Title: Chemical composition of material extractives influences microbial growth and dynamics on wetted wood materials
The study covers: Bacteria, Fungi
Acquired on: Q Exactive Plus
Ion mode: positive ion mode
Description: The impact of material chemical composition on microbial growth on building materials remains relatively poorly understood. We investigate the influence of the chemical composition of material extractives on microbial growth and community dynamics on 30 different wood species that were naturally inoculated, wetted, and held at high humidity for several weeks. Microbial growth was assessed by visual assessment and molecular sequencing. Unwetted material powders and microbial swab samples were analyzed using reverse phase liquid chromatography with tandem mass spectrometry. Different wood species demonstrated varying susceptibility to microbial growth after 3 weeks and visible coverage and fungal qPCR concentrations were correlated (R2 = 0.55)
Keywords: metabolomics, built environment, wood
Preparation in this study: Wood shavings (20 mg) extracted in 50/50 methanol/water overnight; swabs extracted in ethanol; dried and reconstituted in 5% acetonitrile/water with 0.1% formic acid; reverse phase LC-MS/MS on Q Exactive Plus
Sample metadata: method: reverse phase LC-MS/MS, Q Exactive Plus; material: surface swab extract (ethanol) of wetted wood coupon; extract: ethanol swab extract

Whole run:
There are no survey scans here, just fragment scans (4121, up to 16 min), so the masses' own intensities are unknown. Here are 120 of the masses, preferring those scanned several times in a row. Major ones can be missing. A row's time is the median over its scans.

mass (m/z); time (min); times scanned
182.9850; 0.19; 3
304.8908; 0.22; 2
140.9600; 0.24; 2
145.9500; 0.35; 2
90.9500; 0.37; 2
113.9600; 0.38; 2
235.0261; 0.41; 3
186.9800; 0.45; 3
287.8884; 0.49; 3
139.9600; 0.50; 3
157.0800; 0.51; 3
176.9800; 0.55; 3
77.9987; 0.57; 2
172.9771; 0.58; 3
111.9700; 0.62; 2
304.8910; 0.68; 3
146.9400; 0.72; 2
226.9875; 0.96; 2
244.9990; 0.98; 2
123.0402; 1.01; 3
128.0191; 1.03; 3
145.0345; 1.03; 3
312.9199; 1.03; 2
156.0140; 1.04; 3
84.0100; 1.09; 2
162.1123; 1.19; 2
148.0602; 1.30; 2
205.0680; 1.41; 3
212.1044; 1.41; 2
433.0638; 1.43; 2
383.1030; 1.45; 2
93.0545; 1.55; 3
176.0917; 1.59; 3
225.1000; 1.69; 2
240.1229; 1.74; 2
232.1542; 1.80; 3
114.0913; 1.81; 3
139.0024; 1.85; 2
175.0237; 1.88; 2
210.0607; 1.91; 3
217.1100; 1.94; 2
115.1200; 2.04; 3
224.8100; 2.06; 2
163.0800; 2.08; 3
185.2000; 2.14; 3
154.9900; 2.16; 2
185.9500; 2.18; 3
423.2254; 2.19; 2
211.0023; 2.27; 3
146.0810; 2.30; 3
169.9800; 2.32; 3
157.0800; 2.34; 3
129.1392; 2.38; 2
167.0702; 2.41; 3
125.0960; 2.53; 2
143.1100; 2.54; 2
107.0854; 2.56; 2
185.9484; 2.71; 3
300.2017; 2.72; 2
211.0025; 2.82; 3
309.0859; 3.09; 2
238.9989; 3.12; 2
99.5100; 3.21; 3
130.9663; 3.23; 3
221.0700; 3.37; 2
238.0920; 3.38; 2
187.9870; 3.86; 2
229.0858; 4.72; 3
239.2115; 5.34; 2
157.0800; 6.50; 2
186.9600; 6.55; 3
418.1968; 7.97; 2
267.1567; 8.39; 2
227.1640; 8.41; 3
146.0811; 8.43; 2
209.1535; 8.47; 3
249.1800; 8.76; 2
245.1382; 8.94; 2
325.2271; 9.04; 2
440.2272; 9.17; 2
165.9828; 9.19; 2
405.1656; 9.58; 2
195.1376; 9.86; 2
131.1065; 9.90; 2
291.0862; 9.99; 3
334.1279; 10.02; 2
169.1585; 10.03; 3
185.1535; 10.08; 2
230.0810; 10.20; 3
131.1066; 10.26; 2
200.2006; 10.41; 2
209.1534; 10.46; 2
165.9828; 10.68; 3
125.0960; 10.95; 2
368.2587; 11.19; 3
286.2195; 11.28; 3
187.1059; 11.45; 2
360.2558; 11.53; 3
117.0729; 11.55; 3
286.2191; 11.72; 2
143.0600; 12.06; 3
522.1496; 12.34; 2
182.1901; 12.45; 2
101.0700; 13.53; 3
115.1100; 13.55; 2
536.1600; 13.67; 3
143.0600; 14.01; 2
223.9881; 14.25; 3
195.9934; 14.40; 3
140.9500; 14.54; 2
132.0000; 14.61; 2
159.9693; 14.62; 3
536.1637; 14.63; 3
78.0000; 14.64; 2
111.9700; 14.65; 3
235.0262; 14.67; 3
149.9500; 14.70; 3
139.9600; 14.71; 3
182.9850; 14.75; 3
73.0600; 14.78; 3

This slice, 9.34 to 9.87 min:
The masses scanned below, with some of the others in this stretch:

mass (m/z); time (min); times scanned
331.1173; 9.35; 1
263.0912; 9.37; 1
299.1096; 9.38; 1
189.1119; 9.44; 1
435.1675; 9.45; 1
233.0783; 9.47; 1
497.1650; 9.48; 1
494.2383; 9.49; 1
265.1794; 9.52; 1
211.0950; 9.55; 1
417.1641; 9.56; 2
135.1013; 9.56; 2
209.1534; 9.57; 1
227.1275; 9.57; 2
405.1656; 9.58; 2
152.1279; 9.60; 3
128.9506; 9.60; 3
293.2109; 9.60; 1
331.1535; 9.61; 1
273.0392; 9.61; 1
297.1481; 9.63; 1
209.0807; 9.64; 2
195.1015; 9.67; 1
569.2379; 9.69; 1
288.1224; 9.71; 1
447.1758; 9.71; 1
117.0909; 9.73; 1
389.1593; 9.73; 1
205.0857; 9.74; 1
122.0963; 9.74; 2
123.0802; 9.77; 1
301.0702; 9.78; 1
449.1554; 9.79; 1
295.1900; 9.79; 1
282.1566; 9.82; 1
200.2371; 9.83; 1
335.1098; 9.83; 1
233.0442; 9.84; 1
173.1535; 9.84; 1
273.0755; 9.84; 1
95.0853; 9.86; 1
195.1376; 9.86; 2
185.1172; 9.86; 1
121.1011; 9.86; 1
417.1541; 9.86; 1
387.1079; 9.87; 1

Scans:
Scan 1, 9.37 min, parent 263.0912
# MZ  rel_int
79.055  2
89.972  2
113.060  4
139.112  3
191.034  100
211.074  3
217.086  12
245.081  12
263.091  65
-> Ion C14H15O5+, likely [M+H]+ of C14H14O5; structure open.
Possible structures for C14H14O5 [M+H]+ (probability): 26% Khellactone, CC1(C)Oc2ccc3ccc(=O)oc3c2C(O)C1O | 11% Rutaretin, CC(C)(O)C1Cc2cc3ccc(=O)oc3c(O)c2O1 | 9% CC1(C)Oc2ccc3c(=O)ccoc3c2C(O)C1O | 5% Smyrindiol, CC(C)(O)C1Oc2cc3oc(=O)ccc3cc2C1O | 3% CC1(C)Oc2cc3oc(=O)ccc3cc2C(O)C1O | 46% not listed
Fragment ions: 191.034 = C10H7O4+ (C4H8O lost) | 217.086 = C13H13O3+ (CH2O2 lost) | 245.081 = C14H13O4+ (H2O lost) | 263.091 = C14H15O5+ (precursor)

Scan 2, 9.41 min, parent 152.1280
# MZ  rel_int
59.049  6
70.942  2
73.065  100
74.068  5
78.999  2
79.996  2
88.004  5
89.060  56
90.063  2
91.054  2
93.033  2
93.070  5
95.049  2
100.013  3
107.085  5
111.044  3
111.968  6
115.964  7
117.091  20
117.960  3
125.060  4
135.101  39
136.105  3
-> Ion C6H18NO3+, likely [M+NH4]+ of C6H14O3; structure open.
Possible structures for C6H14O3 [M+NH4]+ (probability): 63% 2-(2-Ethoxyethoxy)ethanol, CCOCCOCCO | 37% not listed
Fragment ions: 59.049 = C3H7O+ | 73.065 = C4H9O+ | 89.060 = C4H9O2+ | 117.091 = C6H13O2+ (H2O + NH3 lost) | 135.101 = C6H15O3+ (NH3 lost)

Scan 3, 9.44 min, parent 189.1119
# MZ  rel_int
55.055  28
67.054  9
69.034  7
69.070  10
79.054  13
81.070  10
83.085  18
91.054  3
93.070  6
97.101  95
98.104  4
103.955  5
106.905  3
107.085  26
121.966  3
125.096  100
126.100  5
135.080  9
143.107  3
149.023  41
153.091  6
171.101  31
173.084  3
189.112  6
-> C9H16O4, seen as [M+H]+. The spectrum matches Azelaic acid, O=C(O)CCCCCCCC(=O)O (MSI level 2). Lipid shorthand: FA 9:1;O2.
Fragment ions: 55.055 = C4H7+ (C5H10O4 lost) | 67.054 = C5H7+ (C4H10O4 lost) | 69.034 = C4H5O+ (C5H12O3 lost) | 69.070 = C5H9+ (C4H8O4 lost) | 79.054 = C6H7+ | 81.070 = C6H9+ (C3H8O4 lost) | 83.085 = C6H11+ (C3H6O4 lost) | 91.054 = C7H7+ | 93.070 = C7H9+ | 97.101 = C7H13+ (C2H4O4 lost) | 107.085 = C8H11+ | 125.096 = C8H13O+ (CH2O2 + H2O lost) | 135.080 = C9H11O+ (3 H2O lost) | 143.107 = C8H15O2+ (CH2O2 lost) | 153.091 = C9H13O2+ (2 H2O lost) | 171.101 = C9H15O3+ (H2O lost) | 189.112 = C9H17O4+ (precursor)

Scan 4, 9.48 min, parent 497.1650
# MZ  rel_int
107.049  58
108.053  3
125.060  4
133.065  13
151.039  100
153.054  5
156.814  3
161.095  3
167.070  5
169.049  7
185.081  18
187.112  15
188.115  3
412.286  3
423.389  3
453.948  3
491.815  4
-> Ion C23H29O12+, likely [M+H]+ of C23H28O12; structure open. Likely class: Tannins.
Possible structures for C23H28O12 [M+H]+ (probability): 13% COc1cc(C(=O)OCC2OC(Oc3cc(OC)c(OC)c(OC)c3)C(O)C(O)C2O)ccc1O | 87% not listed
Fragment ions: 107.049 = C7H7O+ | 133.065 = C9H9O+ | 151.039 = C8H7O3+ | 153.054 = C8H9O3+ | 167.070 = C9H11O3+ | 169.049 = C8H9O4+ | 185.081 = C9H13O4+ | 187.112 = C13H15O+

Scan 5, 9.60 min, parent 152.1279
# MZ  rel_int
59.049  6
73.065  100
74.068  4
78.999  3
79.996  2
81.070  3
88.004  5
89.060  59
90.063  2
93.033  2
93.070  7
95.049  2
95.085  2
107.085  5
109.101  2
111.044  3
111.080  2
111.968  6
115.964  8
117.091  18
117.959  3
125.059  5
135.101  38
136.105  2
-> [M+NH4]+ of C6H14O3; best candidate, uncertain: 2-(2-Ethoxyethoxy)ethanol, CCOCCOCCO. Likely class: Organooxygen compounds.
Possible structures for C6H14O3 [M+NH4]+ (probability): 50% 2-(2-Ethoxyethoxy)ethanol, CCOCCOCCO | 50% not listed
Fragment ions: 59.049 = C3H7O+ | 73.065 = C4H9O+ | 89.060 = C4H9O2+ | 117.091 = C6H13O2+ (H2O + NH3 lost) | 135.101 = C6H15O3+ (NH3 lost)

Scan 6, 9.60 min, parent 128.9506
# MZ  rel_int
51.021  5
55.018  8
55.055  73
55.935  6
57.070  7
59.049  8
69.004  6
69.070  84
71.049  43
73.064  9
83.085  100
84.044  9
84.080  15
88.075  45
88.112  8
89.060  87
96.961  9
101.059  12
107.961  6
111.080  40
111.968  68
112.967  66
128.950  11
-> Unknown.

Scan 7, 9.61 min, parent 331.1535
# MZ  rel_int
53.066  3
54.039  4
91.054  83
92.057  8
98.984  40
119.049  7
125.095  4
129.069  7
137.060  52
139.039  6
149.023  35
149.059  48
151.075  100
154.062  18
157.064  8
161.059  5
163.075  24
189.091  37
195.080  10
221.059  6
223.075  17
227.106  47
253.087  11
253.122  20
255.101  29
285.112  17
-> Ion C19H23O5+, likely [M+H]+ of C19H22O5; structure open.
Fragment ions: 91.054 = C7H7+ | 119.049 = C8H7O+ | 125.095 = C8H13O+ | 129.069 = C10H9+ | 137.060 = C8H9O2+ (C11H14O3 lost) | 139.039 = C7H7O3+ (C12H16O2 lost) | 149.023 = C8H5O3+ (C11H18O2 lost) | 149.059 = C9H9O2+ (C10H14O3 lost) | 151.075 = C9H11O2+ (C10H12O3 lost) | 157.064 = C11H9O+ (C8H14O4 lost) | 161.059 = C10H9O2+ (C9H14O3 lost) | 163.075 = C10H11O2+ (C9H12O3 lost) | 189.091 = C12H13O2+ (C7H10O3 lost) | 195.080 = C14H11O+ (C5H12O4 lost) | 227.106 = C15H15O2+ (C4H8O3 lost) | 253.087 = C16H13O3+ | 253.122 = C17H17O2+ (C2H6O3 lost) | 255.101 = C16H15O3+ (C3H8O2 lost) | 285.112 = C17H17O4+ (C2H6O lost)

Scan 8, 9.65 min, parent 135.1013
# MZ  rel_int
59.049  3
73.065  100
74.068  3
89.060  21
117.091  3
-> [M+H]+ of C6H14O3, probably 2-(2-Ethoxyethoxy)ethanol, CCOCCOCCO. Likely class: Organooxygen compounds.
Possible structures for C6H14O3 [M+H]+ (probability): 80% 2-(2-Ethoxyethoxy)ethanol, CCOCCOCCO | 20% not listed
Fragment ions: 73.065 = C4H9O+ (C2H6O2 lost) | 89.060 = C4H9O2+ (C2H6O lost)

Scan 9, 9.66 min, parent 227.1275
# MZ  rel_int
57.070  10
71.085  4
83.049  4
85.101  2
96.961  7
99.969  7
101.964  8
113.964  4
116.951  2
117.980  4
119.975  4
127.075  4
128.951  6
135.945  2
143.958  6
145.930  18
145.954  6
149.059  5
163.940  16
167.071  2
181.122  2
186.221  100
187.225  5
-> Composition C12H19O4+; not identified further. This scan alone may not settle the call. Much of the strong signal is not assigned to this ion.

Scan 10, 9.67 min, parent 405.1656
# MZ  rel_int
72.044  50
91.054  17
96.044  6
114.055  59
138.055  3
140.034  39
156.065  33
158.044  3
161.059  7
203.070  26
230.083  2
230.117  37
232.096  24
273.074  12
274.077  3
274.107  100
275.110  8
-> Low-mass fragments fit 72.044 C3H6NO+. Ranked ion formulas (unconfirmed): C20H25N2O7+ 0.18.

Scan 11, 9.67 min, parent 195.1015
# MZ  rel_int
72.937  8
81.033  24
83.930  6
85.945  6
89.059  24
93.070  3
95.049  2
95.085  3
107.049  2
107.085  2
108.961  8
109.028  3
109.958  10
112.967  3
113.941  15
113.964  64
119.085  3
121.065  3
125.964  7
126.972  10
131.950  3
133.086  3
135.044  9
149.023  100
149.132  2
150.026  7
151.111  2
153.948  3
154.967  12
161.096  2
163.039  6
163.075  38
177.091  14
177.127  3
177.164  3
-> Ion C11H15O3+, likely [M+H]+ of C11H14O3; structure open. Much of the strong signal is not assigned to this ion.

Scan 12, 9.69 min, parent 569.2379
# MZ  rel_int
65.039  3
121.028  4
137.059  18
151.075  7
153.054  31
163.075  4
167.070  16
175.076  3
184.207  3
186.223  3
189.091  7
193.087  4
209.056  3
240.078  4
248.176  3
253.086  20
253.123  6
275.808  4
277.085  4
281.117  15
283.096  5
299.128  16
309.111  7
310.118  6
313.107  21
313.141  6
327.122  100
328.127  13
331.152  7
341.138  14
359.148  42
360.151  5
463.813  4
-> Composition C31H37O10+; not identified further.
Fragment ions: 121.028 = C7H5O2+ | 137.059 = C8H9O2+ | 151.075 = C9H11O2+ | 153.054 = C8H9O3+ | 167.070 = C9H11O3+ | 189.091 = C12H13O2+ | 193.087 = C11H13O3+ | 253.086 = C16H13O3+ | 253.123 = C17H17O2+ | 281.117 = C18H17O3+ | 283.096 = C17H15O4+ | 299.128 = C18H19O4+ | 309.111 = C19H17O4+ | 313.107 = C18H17O5+ | 313.141 = C19H21O4+ | 327.122 = C19H19O5+ | 331.152 = C19H23O5+ | 341.138 = C20H21O5+ | 359.148 = C20H23O6+

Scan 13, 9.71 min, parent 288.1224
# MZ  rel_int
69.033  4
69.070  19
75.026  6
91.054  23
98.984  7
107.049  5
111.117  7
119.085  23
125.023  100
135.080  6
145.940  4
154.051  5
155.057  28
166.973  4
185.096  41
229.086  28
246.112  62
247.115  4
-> C16H17NO4, seen as [M+H]+. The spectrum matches Pyrophen, COc1cc(C(Cc2ccccc2)NC(C)=O)oc(=O)c1 (MSI level 2).
Fragment ions: 91.054 = C7H7+ benzyl/tropylium | 125.023 = C6H5O3+ (C10H13NO lost) | 154.051 = C7H8NO3+ (C9H10O lost) | 185.096 = C13H13O+ (C3H5NO3 lost) | 229.086 = C14H13O3+ (C2H5NO lost) | 246.112 = C14H16NO3+ (C2H2O lost)

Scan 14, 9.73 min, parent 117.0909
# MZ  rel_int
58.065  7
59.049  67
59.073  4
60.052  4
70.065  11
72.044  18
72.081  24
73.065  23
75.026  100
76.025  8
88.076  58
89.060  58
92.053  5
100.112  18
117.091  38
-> Possibly a dimer of the ion at 59.049. Neutral losses: C2H4 to 89.060. Low-mass fragments fit 89.060 C4H9O2+, 88.076 C4H10NO+, 72.081 C4H10N+, 72.044 C3H6NO+, 70.065 C4H8N+, 59.049 C3H7O+, 58.065 C3H8N+. Often a marker: 89.060 (polyethylene glycol unit); isomers are possible.

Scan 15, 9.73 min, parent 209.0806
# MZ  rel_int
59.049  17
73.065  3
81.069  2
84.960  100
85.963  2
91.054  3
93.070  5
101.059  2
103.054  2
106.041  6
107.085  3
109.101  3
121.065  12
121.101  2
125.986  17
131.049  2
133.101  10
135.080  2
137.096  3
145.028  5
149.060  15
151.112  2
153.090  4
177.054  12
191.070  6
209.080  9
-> Composition C11H13O4+; not identified further. Much of the strong signal is not assigned to this ion.

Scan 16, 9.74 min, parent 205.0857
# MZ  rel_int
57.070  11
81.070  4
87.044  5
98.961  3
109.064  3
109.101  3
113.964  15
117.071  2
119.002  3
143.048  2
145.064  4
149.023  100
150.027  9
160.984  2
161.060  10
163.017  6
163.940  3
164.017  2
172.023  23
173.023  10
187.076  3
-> Composition C12H13O3+; not identified further.
Possible structures for C12H14O4 [M+H-H2O]+ (probability): 19% Diethyl phthalate, CCOC(=O)c1ccccc1C(=O)OCC | 8% Monobutyl phthalate, CCCCOC(=O)c1ccccc1C(=O)O | 73% not listed
Fragment ions: 57.070 = C4H9+ (C8H4O3 lost) | 87.044 = C4H7O2+ (C8H6O lost) | 149.023 = C8H5O3+ (C4H8 lost) | 161.060 = C10H9O2+ (C2H4O lost)

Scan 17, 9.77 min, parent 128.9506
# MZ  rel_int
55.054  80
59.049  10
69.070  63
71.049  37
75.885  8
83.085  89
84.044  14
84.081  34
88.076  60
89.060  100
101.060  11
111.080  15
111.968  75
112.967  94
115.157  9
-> Unassigned.

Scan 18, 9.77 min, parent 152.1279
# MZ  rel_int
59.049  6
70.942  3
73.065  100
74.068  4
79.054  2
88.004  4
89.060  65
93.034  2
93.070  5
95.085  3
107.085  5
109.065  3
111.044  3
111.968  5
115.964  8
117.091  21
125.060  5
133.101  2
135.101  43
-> [M+NH4]+ of C6H14O3; best candidate, uncertain: 2-(2-Ethoxyethoxy)ethanol, CCOCCOCCO. Likely class: Organooxygen compounds.
Possible structures for C6H14O3 [M+NH4]+ (probability): 50% 2-(2-Ethoxyethoxy)ethanol, CCOCCOCCO | 50% not listed
Fragment ions: 59.049 = C3H7O+ | 73.065 = C4H9O+ | 89.060 = C4H9O2+ | 117.091 = C6H13O2+ (H2O + NH3 lost) | 135.101 = C6H15O3+ (NH3 lost)

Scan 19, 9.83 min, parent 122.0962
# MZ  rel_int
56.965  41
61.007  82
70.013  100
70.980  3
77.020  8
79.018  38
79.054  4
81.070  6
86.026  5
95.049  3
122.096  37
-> Tentative composition C8H12N+. The call may need more than this one scan. Much of the strong signal is not assigned to this ion.

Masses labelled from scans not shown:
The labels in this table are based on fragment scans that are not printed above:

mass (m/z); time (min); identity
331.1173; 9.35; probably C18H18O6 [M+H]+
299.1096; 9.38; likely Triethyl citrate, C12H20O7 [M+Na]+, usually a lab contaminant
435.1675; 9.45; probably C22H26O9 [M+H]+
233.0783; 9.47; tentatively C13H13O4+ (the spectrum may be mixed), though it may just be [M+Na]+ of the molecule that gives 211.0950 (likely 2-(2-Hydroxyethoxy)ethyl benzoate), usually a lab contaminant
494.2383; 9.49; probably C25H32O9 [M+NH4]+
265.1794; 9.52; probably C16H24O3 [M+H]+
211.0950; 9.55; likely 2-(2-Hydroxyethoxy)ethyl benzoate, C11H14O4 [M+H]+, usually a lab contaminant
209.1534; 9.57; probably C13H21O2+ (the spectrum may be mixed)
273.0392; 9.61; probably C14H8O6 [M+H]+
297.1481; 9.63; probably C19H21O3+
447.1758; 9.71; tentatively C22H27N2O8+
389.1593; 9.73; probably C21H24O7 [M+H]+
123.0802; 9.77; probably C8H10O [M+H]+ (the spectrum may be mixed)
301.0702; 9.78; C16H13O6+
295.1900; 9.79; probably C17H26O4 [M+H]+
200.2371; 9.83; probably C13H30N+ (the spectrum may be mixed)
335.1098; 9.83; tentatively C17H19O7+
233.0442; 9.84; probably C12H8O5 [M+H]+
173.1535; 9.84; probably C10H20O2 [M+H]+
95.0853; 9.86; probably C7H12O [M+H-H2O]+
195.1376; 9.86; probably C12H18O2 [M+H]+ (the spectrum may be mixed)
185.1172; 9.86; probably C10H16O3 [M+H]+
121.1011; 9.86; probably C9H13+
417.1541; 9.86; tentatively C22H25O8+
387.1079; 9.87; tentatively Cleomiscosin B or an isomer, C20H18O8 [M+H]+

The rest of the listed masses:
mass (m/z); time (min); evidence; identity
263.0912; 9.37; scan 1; probably C14H14O5 [M+H]+
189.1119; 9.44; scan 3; putatively Azelaic acid, C9H16O4 [M+H]+
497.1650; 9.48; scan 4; probably C23H28O12 [M+H]+
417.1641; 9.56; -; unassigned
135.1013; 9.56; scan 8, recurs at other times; likely 2-(2-Ethoxyethoxy)ethanol, C6H14O3 [M+H]+, usually a lab contaminant (perhaps background, or a peak's tail)
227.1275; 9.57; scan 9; probably C12H19O4+ (the spectrum may be mixed)
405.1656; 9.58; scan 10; unassigned
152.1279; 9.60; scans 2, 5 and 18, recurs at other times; tentatively 2-(2-Ethoxyethoxy)ethanol, C6H14O3 [M+NH4]+, usually a lab contaminant (perhaps background, or a peak's tail)
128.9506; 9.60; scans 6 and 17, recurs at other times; unassigned (perhaps background, or a peak's tail)
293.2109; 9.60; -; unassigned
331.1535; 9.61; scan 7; probably C19H22O5 [M+H]+
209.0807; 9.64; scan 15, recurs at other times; probably C11H13O4+ (the spectrum may be mixed) (perhaps background, or a peak's tail)
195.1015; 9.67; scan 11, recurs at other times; probably C11H14O3 [M+H]+ (the spectrum may be mixed) (perhaps background, or a peak's tail)
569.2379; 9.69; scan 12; C31H37O10+
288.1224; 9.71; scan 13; putatively Pyrophen, C16H17NO4 [M+H]+
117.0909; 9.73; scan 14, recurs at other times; unassigned (perhaps background, or a peak's tail)
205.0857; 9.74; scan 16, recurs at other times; C12H13O3+ (perhaps background, or a peak's tail)
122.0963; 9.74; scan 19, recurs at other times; tentatively C8H12N+ (the spectrum may be mixed) (perhaps background, or a peak's tail)
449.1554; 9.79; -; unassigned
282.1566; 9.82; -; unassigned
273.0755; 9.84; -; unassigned